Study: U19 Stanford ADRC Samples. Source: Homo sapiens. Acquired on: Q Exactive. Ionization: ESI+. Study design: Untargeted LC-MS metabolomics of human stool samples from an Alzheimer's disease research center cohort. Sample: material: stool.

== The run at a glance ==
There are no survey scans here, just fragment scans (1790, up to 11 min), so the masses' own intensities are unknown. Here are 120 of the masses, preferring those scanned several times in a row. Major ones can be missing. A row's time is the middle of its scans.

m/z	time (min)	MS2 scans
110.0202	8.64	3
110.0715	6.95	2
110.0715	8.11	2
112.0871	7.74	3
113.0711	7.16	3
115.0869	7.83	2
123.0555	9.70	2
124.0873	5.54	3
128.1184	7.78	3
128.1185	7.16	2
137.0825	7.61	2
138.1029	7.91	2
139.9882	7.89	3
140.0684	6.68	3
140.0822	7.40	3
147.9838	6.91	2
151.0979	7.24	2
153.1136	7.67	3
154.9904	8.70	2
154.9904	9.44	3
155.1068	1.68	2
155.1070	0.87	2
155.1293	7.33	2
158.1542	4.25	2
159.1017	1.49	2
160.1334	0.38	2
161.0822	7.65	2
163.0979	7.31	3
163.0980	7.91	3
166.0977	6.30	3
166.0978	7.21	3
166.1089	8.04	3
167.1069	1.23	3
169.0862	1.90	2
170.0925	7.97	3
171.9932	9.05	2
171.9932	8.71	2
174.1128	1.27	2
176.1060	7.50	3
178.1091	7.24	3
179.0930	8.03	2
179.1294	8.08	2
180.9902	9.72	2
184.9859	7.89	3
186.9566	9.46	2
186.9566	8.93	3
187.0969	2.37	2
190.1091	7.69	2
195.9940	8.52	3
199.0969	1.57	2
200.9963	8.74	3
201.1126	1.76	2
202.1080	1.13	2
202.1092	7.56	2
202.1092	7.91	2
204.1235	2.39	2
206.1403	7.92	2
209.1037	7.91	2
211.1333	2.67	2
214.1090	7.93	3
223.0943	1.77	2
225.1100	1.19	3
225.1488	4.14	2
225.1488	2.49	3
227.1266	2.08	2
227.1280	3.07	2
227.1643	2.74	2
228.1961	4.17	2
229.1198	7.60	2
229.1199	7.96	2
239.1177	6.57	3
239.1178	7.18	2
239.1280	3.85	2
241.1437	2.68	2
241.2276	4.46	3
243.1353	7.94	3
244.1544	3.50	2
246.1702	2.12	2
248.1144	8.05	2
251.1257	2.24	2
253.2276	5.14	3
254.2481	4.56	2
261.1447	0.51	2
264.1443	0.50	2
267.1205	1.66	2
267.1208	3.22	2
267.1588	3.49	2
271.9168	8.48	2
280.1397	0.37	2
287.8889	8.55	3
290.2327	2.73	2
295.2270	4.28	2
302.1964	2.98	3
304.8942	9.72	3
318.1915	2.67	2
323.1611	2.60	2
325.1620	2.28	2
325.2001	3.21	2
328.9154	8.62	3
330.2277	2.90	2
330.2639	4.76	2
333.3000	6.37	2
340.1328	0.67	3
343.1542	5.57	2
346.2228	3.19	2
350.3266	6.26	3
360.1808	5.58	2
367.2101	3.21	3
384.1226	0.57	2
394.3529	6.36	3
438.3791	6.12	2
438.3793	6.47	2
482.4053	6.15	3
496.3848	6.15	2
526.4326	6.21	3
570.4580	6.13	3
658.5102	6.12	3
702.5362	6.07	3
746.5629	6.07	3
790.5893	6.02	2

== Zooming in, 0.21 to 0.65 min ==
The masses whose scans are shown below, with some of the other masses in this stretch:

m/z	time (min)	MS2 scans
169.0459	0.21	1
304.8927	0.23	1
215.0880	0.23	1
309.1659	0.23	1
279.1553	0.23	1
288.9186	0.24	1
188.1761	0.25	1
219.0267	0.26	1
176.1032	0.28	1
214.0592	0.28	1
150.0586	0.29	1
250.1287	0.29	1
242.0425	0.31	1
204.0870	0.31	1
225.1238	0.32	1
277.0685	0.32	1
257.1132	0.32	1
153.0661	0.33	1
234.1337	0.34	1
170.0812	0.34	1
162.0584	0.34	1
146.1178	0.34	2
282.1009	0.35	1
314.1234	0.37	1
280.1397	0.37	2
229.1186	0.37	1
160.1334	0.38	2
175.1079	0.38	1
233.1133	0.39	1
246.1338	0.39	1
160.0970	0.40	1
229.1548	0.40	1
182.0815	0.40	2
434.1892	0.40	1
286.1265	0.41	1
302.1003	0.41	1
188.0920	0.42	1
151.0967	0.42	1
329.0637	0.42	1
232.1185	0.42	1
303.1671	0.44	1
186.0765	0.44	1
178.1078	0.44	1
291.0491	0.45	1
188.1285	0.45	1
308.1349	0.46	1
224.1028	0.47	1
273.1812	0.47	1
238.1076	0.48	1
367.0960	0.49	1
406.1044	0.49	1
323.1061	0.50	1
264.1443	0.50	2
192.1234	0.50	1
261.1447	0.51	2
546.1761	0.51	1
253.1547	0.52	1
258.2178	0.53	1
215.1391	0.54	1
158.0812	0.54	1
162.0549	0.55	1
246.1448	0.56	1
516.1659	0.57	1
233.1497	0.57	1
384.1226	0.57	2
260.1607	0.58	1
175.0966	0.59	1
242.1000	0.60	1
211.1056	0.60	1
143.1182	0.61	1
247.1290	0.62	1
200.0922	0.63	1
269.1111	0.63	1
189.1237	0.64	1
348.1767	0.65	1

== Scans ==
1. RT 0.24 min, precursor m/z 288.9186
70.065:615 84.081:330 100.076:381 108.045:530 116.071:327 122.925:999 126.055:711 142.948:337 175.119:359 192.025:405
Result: Reads as inorganic or metal-containing ion. This scan alone may not settle the call. (p = 0.75)

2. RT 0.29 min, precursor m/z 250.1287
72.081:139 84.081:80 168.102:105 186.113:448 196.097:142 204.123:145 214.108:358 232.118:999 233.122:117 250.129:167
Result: C10H20NO6+; most likely C10H19NO6 as [M+H]+. No structure assigned. (p = 0.98). Class: Carboxylic acids and derivatives.
Possible structures for C10H19NO6 [M+H]+ (probability):
  CC(C)C(NCC1(O)OCC(O)C1O)C(=O)O (in silico) 14%
  CC(C)C(NCC(=O)C(O)C(O)CO)C(=O)O 13%
  O=C(O)CCCCNCC1(O)OCC(O)C1O 4%
  none of these 69%
Peaks:
  72.081 C4H10N+ loss of C6H10O6
  84.081 C5H10N+ loss of C5H10O6
  168.102 C9H14NO2+
  186.113 C9H16NO3+ loss of CH2O2 + H2O
  196.097 C10H14NO3+ loss of 3 H2O
  204.123 C9H18NO4+ loss of CH2O2
  214.108 C10H16NO4+ loss of 2 H2O
  232.118 C10H18NO5+ loss of H2O
  250.129 precursor

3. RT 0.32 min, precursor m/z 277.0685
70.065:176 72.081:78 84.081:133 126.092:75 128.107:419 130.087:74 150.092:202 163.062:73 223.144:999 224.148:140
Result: By mass alone: 130.087 C6H12NO2+, 128.107 C7H14NO+, 126.092 C7H12NO+, 84.081 C5H10N+, 72.081 C4H10N+, 70.065 C4H8N+.

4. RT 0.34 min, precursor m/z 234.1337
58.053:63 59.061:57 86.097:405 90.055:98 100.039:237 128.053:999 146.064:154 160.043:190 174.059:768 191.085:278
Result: Ion formula probably C10H20NO5+. Some main peaks are unassigned, so the spectrum may be mixed.

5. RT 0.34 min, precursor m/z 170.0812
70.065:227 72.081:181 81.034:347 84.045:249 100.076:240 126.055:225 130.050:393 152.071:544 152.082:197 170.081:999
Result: Ion formula C8H12NO3+; adduct and structure open. (p = 0.99).
Peaks:
  70.065 C4H8N+ loss of C4H4O3
  72.081 C4H10N+ loss of C4H2O3
  81.034 C5H5O+ loss of C3H7NO2
  84.045 C4H6NO+ loss of C4H6O2
  100.076 C5H10NO+ loss of C3H2O2
  126.055 C6H8NO2+ loss of C2H4O
  130.050 C5H8NO3+ loss of C3H4
  152.071 C8H10NO2+ loss of H2O
  170.081 precursor

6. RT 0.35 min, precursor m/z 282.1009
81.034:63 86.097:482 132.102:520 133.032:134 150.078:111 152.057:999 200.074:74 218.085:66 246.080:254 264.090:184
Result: C10H20NO6S+; most likely C10H19NO6S as [M+H]+. No structure assigned. This scan alone may not settle the call. (p = 0.80).
Peaks:
  81.034 C5H5O+
  86.097 C5H12N+ loss of C5H8O6S
  132.102 C6H14NO2+ loss of C4H6O4S
  133.032 C5H9O2S+ loss of C5H11NO4
  200.074 C9H14NO2S+
  218.085 C9H16NO3S+ loss of CH2O2 + H2O
  246.080 C10H16NO4S+ loss of 2 H2O
  264.090 C10H18NO5S+ loss of H2O

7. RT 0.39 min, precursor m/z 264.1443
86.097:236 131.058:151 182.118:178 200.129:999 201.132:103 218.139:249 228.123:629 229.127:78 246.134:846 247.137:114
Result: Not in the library, but it fragments like a known compound (CC(C)CC(NC(C=O)C(O)C(O)C(O)CO)C(=O)O) offset by -30.0106 = -CH2O. So [M+H]+ of C11H21NO6. Treat the relationship as a lead only.
Peaks:
  86.097 C5H12N+ loss of C6H10O6
  182.118 C10H16NO2+
  200.129 C10H18NO3+ loss of CH2O2 + H2O
  218.139 C10H20NO4+ loss of CH2O2
  228.123 C11H18NO4+ loss of 2 H2O
  246.134 C11H20NO5+ loss of H2O

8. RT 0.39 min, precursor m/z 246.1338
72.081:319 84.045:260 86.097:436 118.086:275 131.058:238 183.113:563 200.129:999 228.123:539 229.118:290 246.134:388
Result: Ion formula C11H20NO5+; adduct and structure open. (p = 0.95). Class: Carboxylic acids and derivatives.
Peaks:
  72.081 C4H10N+ loss of C7H10O5
  84.045 C4H6NO+ loss of C7H14O4
  86.097 C5H12N+ loss of C6H8O5
  118.086 C5H12NO2+ loss of C6H8O3
  200.129 C10H18NO3+ loss of CH2O2
  228.123 C11H18NO4+ loss of H2O
  246.134 precursor

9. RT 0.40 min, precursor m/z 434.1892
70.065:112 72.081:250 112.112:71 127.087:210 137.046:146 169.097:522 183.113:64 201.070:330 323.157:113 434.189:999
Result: C17H32N5O4S2+; most likely C17H31N5O4S2 as [M+H]+. No structure assigned. (p = 0.86). Class: Carboxylic acids and derivatives.
Peaks:
  70.065 C4H8N+
  72.081 C4H10N+
  112.112 C7H14N+
  127.087 C6H11N2O+
  169.097 C8H13N2O2+
  183.113 C9H15N2O2+
  323.157 C12H27N4O2S2+ loss of C5H5NO2
  434.189 precursor

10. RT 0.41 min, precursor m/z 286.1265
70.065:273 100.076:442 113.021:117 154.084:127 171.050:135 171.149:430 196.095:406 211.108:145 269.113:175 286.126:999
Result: C11H21NNaO6+; most likely C11H21NO6 as [M+Na]+. No structure assigned. (p = 0.82).
Peaks:
  70.065 C4H8N+
  100.076 C5H10NO+ loss of C6H11NaO5
  113.021 C3H6NaO3+ loss of C8H15NO3
  154.084 C6H13NNaO2+ loss of C5H8O4
  196.095 C8H15NNaO3+ loss of C3H6O3
  286.126 precursor

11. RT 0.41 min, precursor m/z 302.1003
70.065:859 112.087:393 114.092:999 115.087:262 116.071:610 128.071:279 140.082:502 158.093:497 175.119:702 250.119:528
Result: Comes out with scan 7, and the two masses fit one molecule, C11H21NO6, as [M+H]+ there and [M+K]+ here. The ion is then C11H21KNO6+.

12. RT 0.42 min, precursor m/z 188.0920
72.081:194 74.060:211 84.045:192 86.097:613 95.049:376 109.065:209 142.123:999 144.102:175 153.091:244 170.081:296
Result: Ion formula C8H14NO4+; adduct and structure open. (p = 0.99).
Peaks:
  72.081 C4H10N+ loss of C4H4O4
  74.060 C3H8NO+ loss of C5H6O3
  84.045 C4H6NO+ loss of C4H8O3
  86.097 C5H12N+ loss of C3H2O4
  95.049 C6H7O+ loss of C2H7NO3
  109.065 C7H9O+ loss of CH5NO3
  144.102 C7H14NO2+ loss of CO2
  170.081 C8H12NO3+ loss of H2O

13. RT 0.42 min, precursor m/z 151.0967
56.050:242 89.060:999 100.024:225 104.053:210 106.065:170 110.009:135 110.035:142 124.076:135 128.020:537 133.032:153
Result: [M+H]+ of C6H14O4, probably Triethylene glycol, OCCOCCOCCO. Some main peaks are unassigned, so the spectrum may be mixed.

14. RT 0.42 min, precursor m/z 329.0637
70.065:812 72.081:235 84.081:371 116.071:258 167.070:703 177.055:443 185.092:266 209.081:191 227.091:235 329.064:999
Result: By mass alone: 116.071 C5H10NO2+, 84.081 C5H10N+, 72.081 C4H10N+, 70.065 C4H8N+.

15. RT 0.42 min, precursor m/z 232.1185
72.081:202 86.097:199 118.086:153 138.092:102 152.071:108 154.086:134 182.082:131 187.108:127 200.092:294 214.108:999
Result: C10H18NO5+; most likely C10H17NO5 as [M+H]+. No structure assigned. (p = 0.93).
Peaks:
  72.081 C4H10N+ loss of C6H8O5
  86.097 C5H12N+ loss of C5H6O5
  118.086 C5H12NO2+ loss of C5H6O3
  138.092 C8H12NO+ loss of C2H6O4
  152.071 C8H10NO2+
  154.086 C8H12NO2+ loss of C2H6O3
  182.082 C9H12NO3+
  200.092 C9H14NO4+ loss of CH4O
  214.108 C10H16NO4+ loss of H2O

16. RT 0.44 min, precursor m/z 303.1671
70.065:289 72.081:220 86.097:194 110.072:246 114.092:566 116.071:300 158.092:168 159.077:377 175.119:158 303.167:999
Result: Ion formula probably C12H23N4O5+. This scan alone may not settle the call. (p = 0.61).
Peaks:
  70.065 C4H8N+
  72.081 C4H10N+
  86.097 C5H12N+
  110.072 C5H8N3+ loss of C7H15NO5
  114.092 C6H12NO+ loss of C6H11N3O4
  116.071 C5H10NO2+ loss of C7H13N3O3
  158.092 C6H12N3O2+ loss of C6H11NO3
  159.077 C6H11N2O3+ loss of C6H12N2O2
  175.119 C6H15N4O2+ loss of C6H8O3
  303.167 precursor

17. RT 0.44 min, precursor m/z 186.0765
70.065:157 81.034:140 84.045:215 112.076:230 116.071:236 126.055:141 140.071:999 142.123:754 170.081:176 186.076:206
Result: C8H12NO4+; most likely C8H11NO4 as [M+H]+. No structure assigned. This scan alone may not settle the call. (p = 0.81).
Possible structures for C8H11NO4 [M+H]+ (probability):
  1-(2-oxopropanoyl)pyrrolidine-2-carboxylic acid, CC(=O)C(=O)N1CCCC1C(=O)O 19%
  none of these 81%
Peaks:
  70.065 C4H8N+ loss of C4H4O4
  81.034 C5H5O+ loss of C3H7NO3
  84.045 C4H6NO+ loss of C4H6O3
  112.076 C6H10NO+ loss of C2H2O3
  116.071 C5H10NO2+ loss of C3H2O2
  126.055 C6H8NO2+ loss of C2H4O2
  140.071 C7H10NO2+ loss of CH2O2
  186.076 precursor

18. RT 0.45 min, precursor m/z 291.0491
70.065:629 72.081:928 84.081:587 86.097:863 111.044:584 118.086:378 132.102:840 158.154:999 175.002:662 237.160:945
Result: Ion formula probably C10H12KN4O4+. This ion alone may not settle the call. (p = 0.60).
Peaks:
  70.065 C4H8N+
  72.081 C4H10N+
  84.081 C5H10N+
  111.044 C6H7O2+ loss of C4H5KN4O2

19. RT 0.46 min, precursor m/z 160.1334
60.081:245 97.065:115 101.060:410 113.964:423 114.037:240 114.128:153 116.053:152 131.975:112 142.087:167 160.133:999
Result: Ion formula C8H18NO2+; adduct and structure open. (p = 0.99).
Peaks:
  60.081 C3H10N+ loss of C5H8O2
  97.065 C6H9O+
  101.060 C5H9O2+ loss of C3H9N
  114.128 C7H16N+ loss of CH2O2
  160.133 precursor

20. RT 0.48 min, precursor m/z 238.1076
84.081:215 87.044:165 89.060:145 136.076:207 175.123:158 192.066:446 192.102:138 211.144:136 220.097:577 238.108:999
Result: [M+H]+ of C12H15NO4, probably 3-(4-hydroxyphenyl)-2-(propanoylamino)propanoic acid, CCC(=O)NC(Cc1ccc(O)cc1)C(=O)O. (p = 0.72).
Possible structures for C12H15NO4 [M+H]+ (probability):
  3-(4-hydroxyphenyl)-2-(propanoylamino)propanoic acid, CCC(=O)NC(Cc1ccc(O)cc1)C(=O)O 72%
  CC1OC(=O)Cn2c(C=O)ccc2C(O)C1C 7%
  none of these 21%
Peaks:
  84.081 C5H10N+ loss of C7H6O4
  87.044 C4H7O2+ loss of C8H9NO2
  89.060 C4H9O2+ loss of C8H7NO2
  136.076 C8H10NO+ tyrosine immonium
  192.066 C10H10NO3+ loss of C2H6O
  192.102 C11H14NO2+ loss of CH2O2
  220.097 C12H14NO3+ loss of H2O
  238.108 precursor

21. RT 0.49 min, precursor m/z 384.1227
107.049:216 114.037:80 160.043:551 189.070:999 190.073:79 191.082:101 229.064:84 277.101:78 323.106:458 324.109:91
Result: Tentatively amoxicilloic acid, CC1(C)SC(C(NC(=O)C(N)c2ccc(O)cc2)C(=O)O)NC1C(=O)O or a related isomer (C16H21N3O6S, [M+H]+). (p = 0.58).
Peaks:
  107.049 C7H7O+
  114.037 C5H8NS+
  160.043 C6H10NO2S+
  191.082 C10H11N2O2+ loss of C6H11NO4S
  229.064 C9H13N2O3S+ loss of C7H9NO3
  277.101 C14H17N2O2S+ loss of C2H5NO4
  323.106 C15H19N2O4S+ loss of CH3NO2

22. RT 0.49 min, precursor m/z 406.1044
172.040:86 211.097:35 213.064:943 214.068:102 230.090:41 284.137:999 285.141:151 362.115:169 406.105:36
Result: Comes out with scan 21, and together they fit one molecule, C16H21N3O6S, as [M+H]+ there and [M+Na]+ here. So this ion is probably C16H21N3NaO6S+.
Possible structures for C16H21N3O6S [M+Na]+ (probability):
  amoxicilloic acid, CC1(C)SC(C(NC(=O)C(N)c2ccc(O)cc2)C(=O)O)NC1C(=O)O 45%
  none of these 55%
Peaks:
  213.064 C10H10N2NaO2+ loss of C6H11NO4S
  230.090 C10H13N3NaO2+ loss of C6H8O4S
  284.137 C14H19N3NaO2+ loss of C2H2O4S
  362.115 C15H21N3NaO4S+ loss of CO2
  406.105 precursor

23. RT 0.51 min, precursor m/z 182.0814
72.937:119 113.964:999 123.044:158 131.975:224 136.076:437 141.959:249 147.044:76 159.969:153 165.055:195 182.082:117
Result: Ion formula C9H12NO3+; adduct and structure open. Some main peaks are unassigned, so the spectrum may be mixed.

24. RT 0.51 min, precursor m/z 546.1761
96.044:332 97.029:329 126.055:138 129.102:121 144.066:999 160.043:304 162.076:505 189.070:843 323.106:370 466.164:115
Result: By mass alone: 144.066 C6H10NO3+, 129.102 C6H13N2O+, 126.055 C6H8NO2+, 97.029 C5H5O2+, 96.044 C5H6NO+.

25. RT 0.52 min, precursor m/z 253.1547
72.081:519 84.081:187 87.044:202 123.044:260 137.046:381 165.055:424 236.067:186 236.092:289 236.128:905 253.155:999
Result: Ion formula probably C13H21N2O3+. (p = 0.65).
Possible structures for C13H20N2O3 [M+H]+ (probability):
  N-(4-aminobutyl)-3-(3,4-dihydroxyphenyl)propanimidic acid, NCCCCNC(=O)CCc1ccc(O)c(O)c1 19%
  N-(4-aminobutyl)-3,4-dimethoxybenzamide, COc1ccc(C(=O)NCCCCN)cc1OC (in silico) 3%
  none of these 78%
Peaks:
  72.081 C4H10N+ loss of C9H11NO3
  84.081 C5H10N+ loss of C8H11NO3
  87.044 C4H7O2+ loss of C9H14N2O
  123.044 C7H7O2+ loss of C6H14N2O
  165.055 C9H9O3+ loss of C4H12N2
  236.128 C13H18NO3+ loss of NH3
  253.155 precursor

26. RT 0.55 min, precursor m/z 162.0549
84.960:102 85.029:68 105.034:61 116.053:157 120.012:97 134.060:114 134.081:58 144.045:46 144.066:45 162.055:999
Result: Ion formula probably C9H8NO2+.

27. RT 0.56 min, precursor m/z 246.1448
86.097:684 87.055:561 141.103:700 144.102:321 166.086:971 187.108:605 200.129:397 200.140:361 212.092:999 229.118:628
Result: C10H20N3O4+; most likely C10H19N3O4 as [M+H]+. No structure assigned. (p = 0.94). Class: Carboxylic acids and derivatives.
Possible structures for C10H19N3O4 [M+H]+ (probability):
  Asparaginyl-Isoleucine, CCC(C)C(NC(=O)C(N)CC(N)=O)C(=O)O 18%
  Asn-Leu, CC(C)CC(NC(=O)C(N)CC(N)=O)C(=O)O 4%
  none of these 78%
Peaks:
  86.097 C5H12N+ loss of C5H8N2O4
  87.055 C3H7N2O+ loss of C7H13NO3
  141.103 C7H13N2O+ loss of C3H7NO3
  144.102 C7H14NO2+ loss of C3H6N2O2
  166.086 C9H12NO2+
  187.108 C8H15N2O3+ loss of C2H5NO
  200.140 C9H18N3O2+ loss of CH2O2
  229.118 C10H17N2O4+ loss of NH3

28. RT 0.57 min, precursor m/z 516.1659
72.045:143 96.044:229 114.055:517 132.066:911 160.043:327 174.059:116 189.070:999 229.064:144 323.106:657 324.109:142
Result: Formula candidates: C21H30N3O10S+, score 0.19. By mass alone: 132.066 C5H10NO3+, 114.055 C5H8NO2+, 96.044 C5H6NO+, 72.045 C3H6NO+.

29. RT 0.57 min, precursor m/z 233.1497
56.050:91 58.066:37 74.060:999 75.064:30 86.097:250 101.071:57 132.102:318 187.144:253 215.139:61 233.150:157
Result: C10H21N2O4+; most likely C10H20N2O4 as [M+H]+. No structure assigned. (p = 0.99). Class: Carboxylic acids and derivatives.
Peaks:
  56.050 C3H6N+ loss of C7H15NO4
  74.060 C3H8NO+ loss of C7H13NO3
  86.097 C5H12N+ loss of C5H9NO4
  101.071 C4H9N2O+ loss of C6H12O3
  132.102 C6H14NO2+ loss of C4H7NO2
  187.144 C9H19N2O2+ loss of CH2O2
  215.139 C10H19N2O3+ loss of H2O
  233.150 precursor

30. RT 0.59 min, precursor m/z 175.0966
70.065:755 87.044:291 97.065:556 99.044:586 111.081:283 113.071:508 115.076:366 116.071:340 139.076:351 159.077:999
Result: Mass differences fit 2 H2O to 139.076, C2H4O2 to 115.076, CH2O2 + H2O to 111.081. By mass alone: 159.077 C6H11N2O3+, 116.071 C5H10NO2+, 115.076 C6H11O2+, 113.071 C5H9N2O+, 111.081 C7H11O+, 99.044 C5H7O2+, 97.065 C6H9O+, 87.044 C4H7O2+, 70.065 C4H8N+.

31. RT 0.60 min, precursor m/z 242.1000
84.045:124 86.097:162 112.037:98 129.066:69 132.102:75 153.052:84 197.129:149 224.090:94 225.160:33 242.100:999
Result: [M+Na]+ of C9H17NO5; best candidate, uncertain: pantothenic acid, CC(C)(CO)C(O)C(=O)NCCC(=O)O. (p = 0.60).
Possible structures for C9H17NO5 [M+Na]+ (probability):
  pantothenic acid, CC(C)(CO)C(O)C(=O)NCCC(=O)O 60%
  none of these 40%
Peaks:
  84.045 C4H6NO+ loss of C5H11NaO4
  86.097 C5H12N+ loss of C4H5NaO5
  112.037 C3H7NNaO2+ loss of C6H10O3
  132.102 C6H14NO2+ loss of C3H3NaO3
  153.052 C6H10NaO3+ loss of C3H7NO2
  224.090 C9H15NNaO4+ loss of H2O
  242.100 precursor

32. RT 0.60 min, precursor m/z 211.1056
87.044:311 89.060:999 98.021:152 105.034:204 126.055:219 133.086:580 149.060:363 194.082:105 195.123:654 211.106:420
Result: Ion formula C8H16N2NaO3+; adduct and structure open. This ion alone may not settle the call. (p = 0.94).
Peaks:
  87.044 C4H7O2+ loss of C4H9N2NaO
  89.060 C4H9O2+ loss of C4H7N2NaO
  98.021 C2H5NNaO2+ loss of C6H11NO
  105.034 C7H5O+
  126.055 C6H8NO2+
  133.086 C6H13O3+ loss of C2H3N2Na
  211.106 precursor

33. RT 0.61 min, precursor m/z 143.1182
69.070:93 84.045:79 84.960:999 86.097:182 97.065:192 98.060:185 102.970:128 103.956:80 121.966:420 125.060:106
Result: Ion formula probably C7H15N2O+. Some main peaks are unassigned, so the spectrum may be mixed.

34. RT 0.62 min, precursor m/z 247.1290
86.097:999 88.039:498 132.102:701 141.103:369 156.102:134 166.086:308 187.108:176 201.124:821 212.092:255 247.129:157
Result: C10H19N2O5+; most likely C10H18N2O5 as [M+H]+. No structure assigned. (p = 0.97). Class: Carboxylic acids and derivatives.
Peaks:
  86.097 C5H12N+ loss of C5H7NO5
  88.039 C3H6NO2+ loss of C7H13NO3
  132.102 C6H14NO2+ loss of C4H5NO3
  141.103 C7H13N2O+ loss of C3H6O4
  156.102 C8H14NO2+ loss of C2H5NO3
  166.086 C9H12NO2+
  187.108 C8H15N2O3+ loss of C2H4O2
  201.124 C9H17N2O3+ loss of CH2O2
  212.092 C10H14NO4+ loss of H2O + NH3
  247.129 precursor

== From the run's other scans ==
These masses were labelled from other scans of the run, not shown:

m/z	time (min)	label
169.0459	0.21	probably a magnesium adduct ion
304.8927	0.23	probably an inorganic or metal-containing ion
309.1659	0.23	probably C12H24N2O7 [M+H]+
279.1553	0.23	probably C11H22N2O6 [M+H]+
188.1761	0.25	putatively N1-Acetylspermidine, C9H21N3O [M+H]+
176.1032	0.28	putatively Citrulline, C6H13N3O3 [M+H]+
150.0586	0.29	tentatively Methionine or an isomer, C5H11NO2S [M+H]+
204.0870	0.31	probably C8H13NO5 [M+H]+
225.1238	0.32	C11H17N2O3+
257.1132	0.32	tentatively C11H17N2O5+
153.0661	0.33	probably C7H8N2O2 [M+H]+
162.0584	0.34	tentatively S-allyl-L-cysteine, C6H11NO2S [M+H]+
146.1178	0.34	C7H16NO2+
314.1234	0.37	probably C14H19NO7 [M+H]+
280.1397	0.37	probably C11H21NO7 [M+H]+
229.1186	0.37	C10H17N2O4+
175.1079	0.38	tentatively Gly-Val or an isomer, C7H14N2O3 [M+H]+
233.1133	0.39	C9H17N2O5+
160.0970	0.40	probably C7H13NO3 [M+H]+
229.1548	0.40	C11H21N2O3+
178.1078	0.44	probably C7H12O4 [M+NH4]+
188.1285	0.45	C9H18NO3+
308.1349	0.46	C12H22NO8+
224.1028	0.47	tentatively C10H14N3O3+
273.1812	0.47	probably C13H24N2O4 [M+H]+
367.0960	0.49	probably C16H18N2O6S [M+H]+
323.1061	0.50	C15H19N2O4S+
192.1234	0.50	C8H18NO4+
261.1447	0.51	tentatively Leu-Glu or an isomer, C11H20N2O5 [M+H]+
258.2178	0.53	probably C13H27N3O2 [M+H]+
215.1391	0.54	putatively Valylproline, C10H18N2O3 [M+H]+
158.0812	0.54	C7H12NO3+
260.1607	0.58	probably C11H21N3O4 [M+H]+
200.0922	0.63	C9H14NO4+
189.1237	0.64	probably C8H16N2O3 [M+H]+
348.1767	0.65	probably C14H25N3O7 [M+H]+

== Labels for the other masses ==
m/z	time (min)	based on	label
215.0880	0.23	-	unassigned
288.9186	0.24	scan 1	probably an inorganic or metal-containing ion
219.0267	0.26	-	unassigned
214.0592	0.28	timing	probably [M+K]+ of the molecule that gives 176.1032 (putatively Citrulline)
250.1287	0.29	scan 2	probably C10H19NO6 [M+H]+
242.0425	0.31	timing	probably [M+K]+ of the molecule that gives 204.0870 (C8H13NO5)
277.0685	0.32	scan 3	unassigned
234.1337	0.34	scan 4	tentatively C10H20NO5+ (the spectrum may be mixed)
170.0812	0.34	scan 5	C8H12NO3+
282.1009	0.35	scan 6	probably C10H19NO6S [M+H]+
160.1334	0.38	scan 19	C8H18NO2+
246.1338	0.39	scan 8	C11H20NO5+
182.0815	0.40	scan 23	probably C9H12NO3+ (the spectrum may be mixed)
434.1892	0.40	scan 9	probably C17H31N5O4S2 [M+H]+
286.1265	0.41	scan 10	probably C11H21NO6 [M+Na]+
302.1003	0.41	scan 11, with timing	probably [M+K]+ of the molecule that gives 264.1443 (C11H21NO6)
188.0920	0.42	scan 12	C8H14NO4+
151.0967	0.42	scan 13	likely Triethylene glycol, C6H14O4 [M+H]+ (the spectrum may be mixed), usually a lab contaminant
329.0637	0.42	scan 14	unassigned
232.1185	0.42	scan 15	probably C10H17NO5 [M+H]+
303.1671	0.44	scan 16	tentatively C12H23N4O5+
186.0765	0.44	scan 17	probably C8H11NO4 [M+H]+
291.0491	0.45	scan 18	tentatively C10H12KN4O4+
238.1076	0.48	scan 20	likely 3-(4-hydroxyphenyl)-2-(propanoylamino)propanoic acid, C12H15NO4 [M+H]+
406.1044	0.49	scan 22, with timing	probably [M+Na]+ of the molecule that gives 384.1226 (tentatively amoxicilloic acid or an isomer)
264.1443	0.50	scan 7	probably C11H21NO6 [M+H]+
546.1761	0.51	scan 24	unassigned
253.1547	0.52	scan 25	tentatively C13H21N2O3+
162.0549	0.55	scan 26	tentatively C9H8NO2+
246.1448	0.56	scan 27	probably C10H19N3O4 [M+H]+
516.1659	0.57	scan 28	unassigned
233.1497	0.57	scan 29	probably C10H20N2O4 [M+H]+
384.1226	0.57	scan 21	tentatively amoxicilloic acid or an isomer, C16H21N3O6S [M+H]+
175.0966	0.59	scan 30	unassigned
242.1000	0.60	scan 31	tentatively pantothenic acid, C9H17NO5 [M+Na]+
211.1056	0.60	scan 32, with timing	probably [M+Na]+ of the molecule that gives 189.1237 (C8H16N2O3)
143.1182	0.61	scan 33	tentatively C7H15N2O+ (the spectrum may be mixed)
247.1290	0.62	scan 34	probably C10H18N2O5 [M+H]+
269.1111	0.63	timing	probably [M+Na]+ of the molecule that gives 247.1290 (C10H18N2O5)

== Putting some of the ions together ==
- At 0.28 min, 2 masses probably come from one molecule, putatively Citrulline (C6H13N3O3): 176.1032 [M+H]+ and 214.0592 [M+K]+.
- At 0.31 min, 2 masses probably come from one molecule, C8H13NO5: 204.0870 [M+H]+ and 242.0425 [M+K]+.
- At 0.50 min, 2 masses probably come from one molecule, C11H21NO6: 264.1443 [M+H]+ and 302.1003 [M+K]+.
- At 0.57 min, 2 masses probably come from one molecule, tentatively amoxicilloic acid or an isomer (C16H21N3O6S): 384.1226 [M+H]+ and 406.1044 [M+Na]+.
- At 0.62 min, 2 masses probably come from one molecule, C10H18N2O5: 247.1290 [M+H]+ and 269.1111 [M+Na]+.
- At 0.64 min, 2 masses probably come from one molecule, C8H16N2O3: 189.1237 [M+H]+ and 211.1056 [M+Na]+.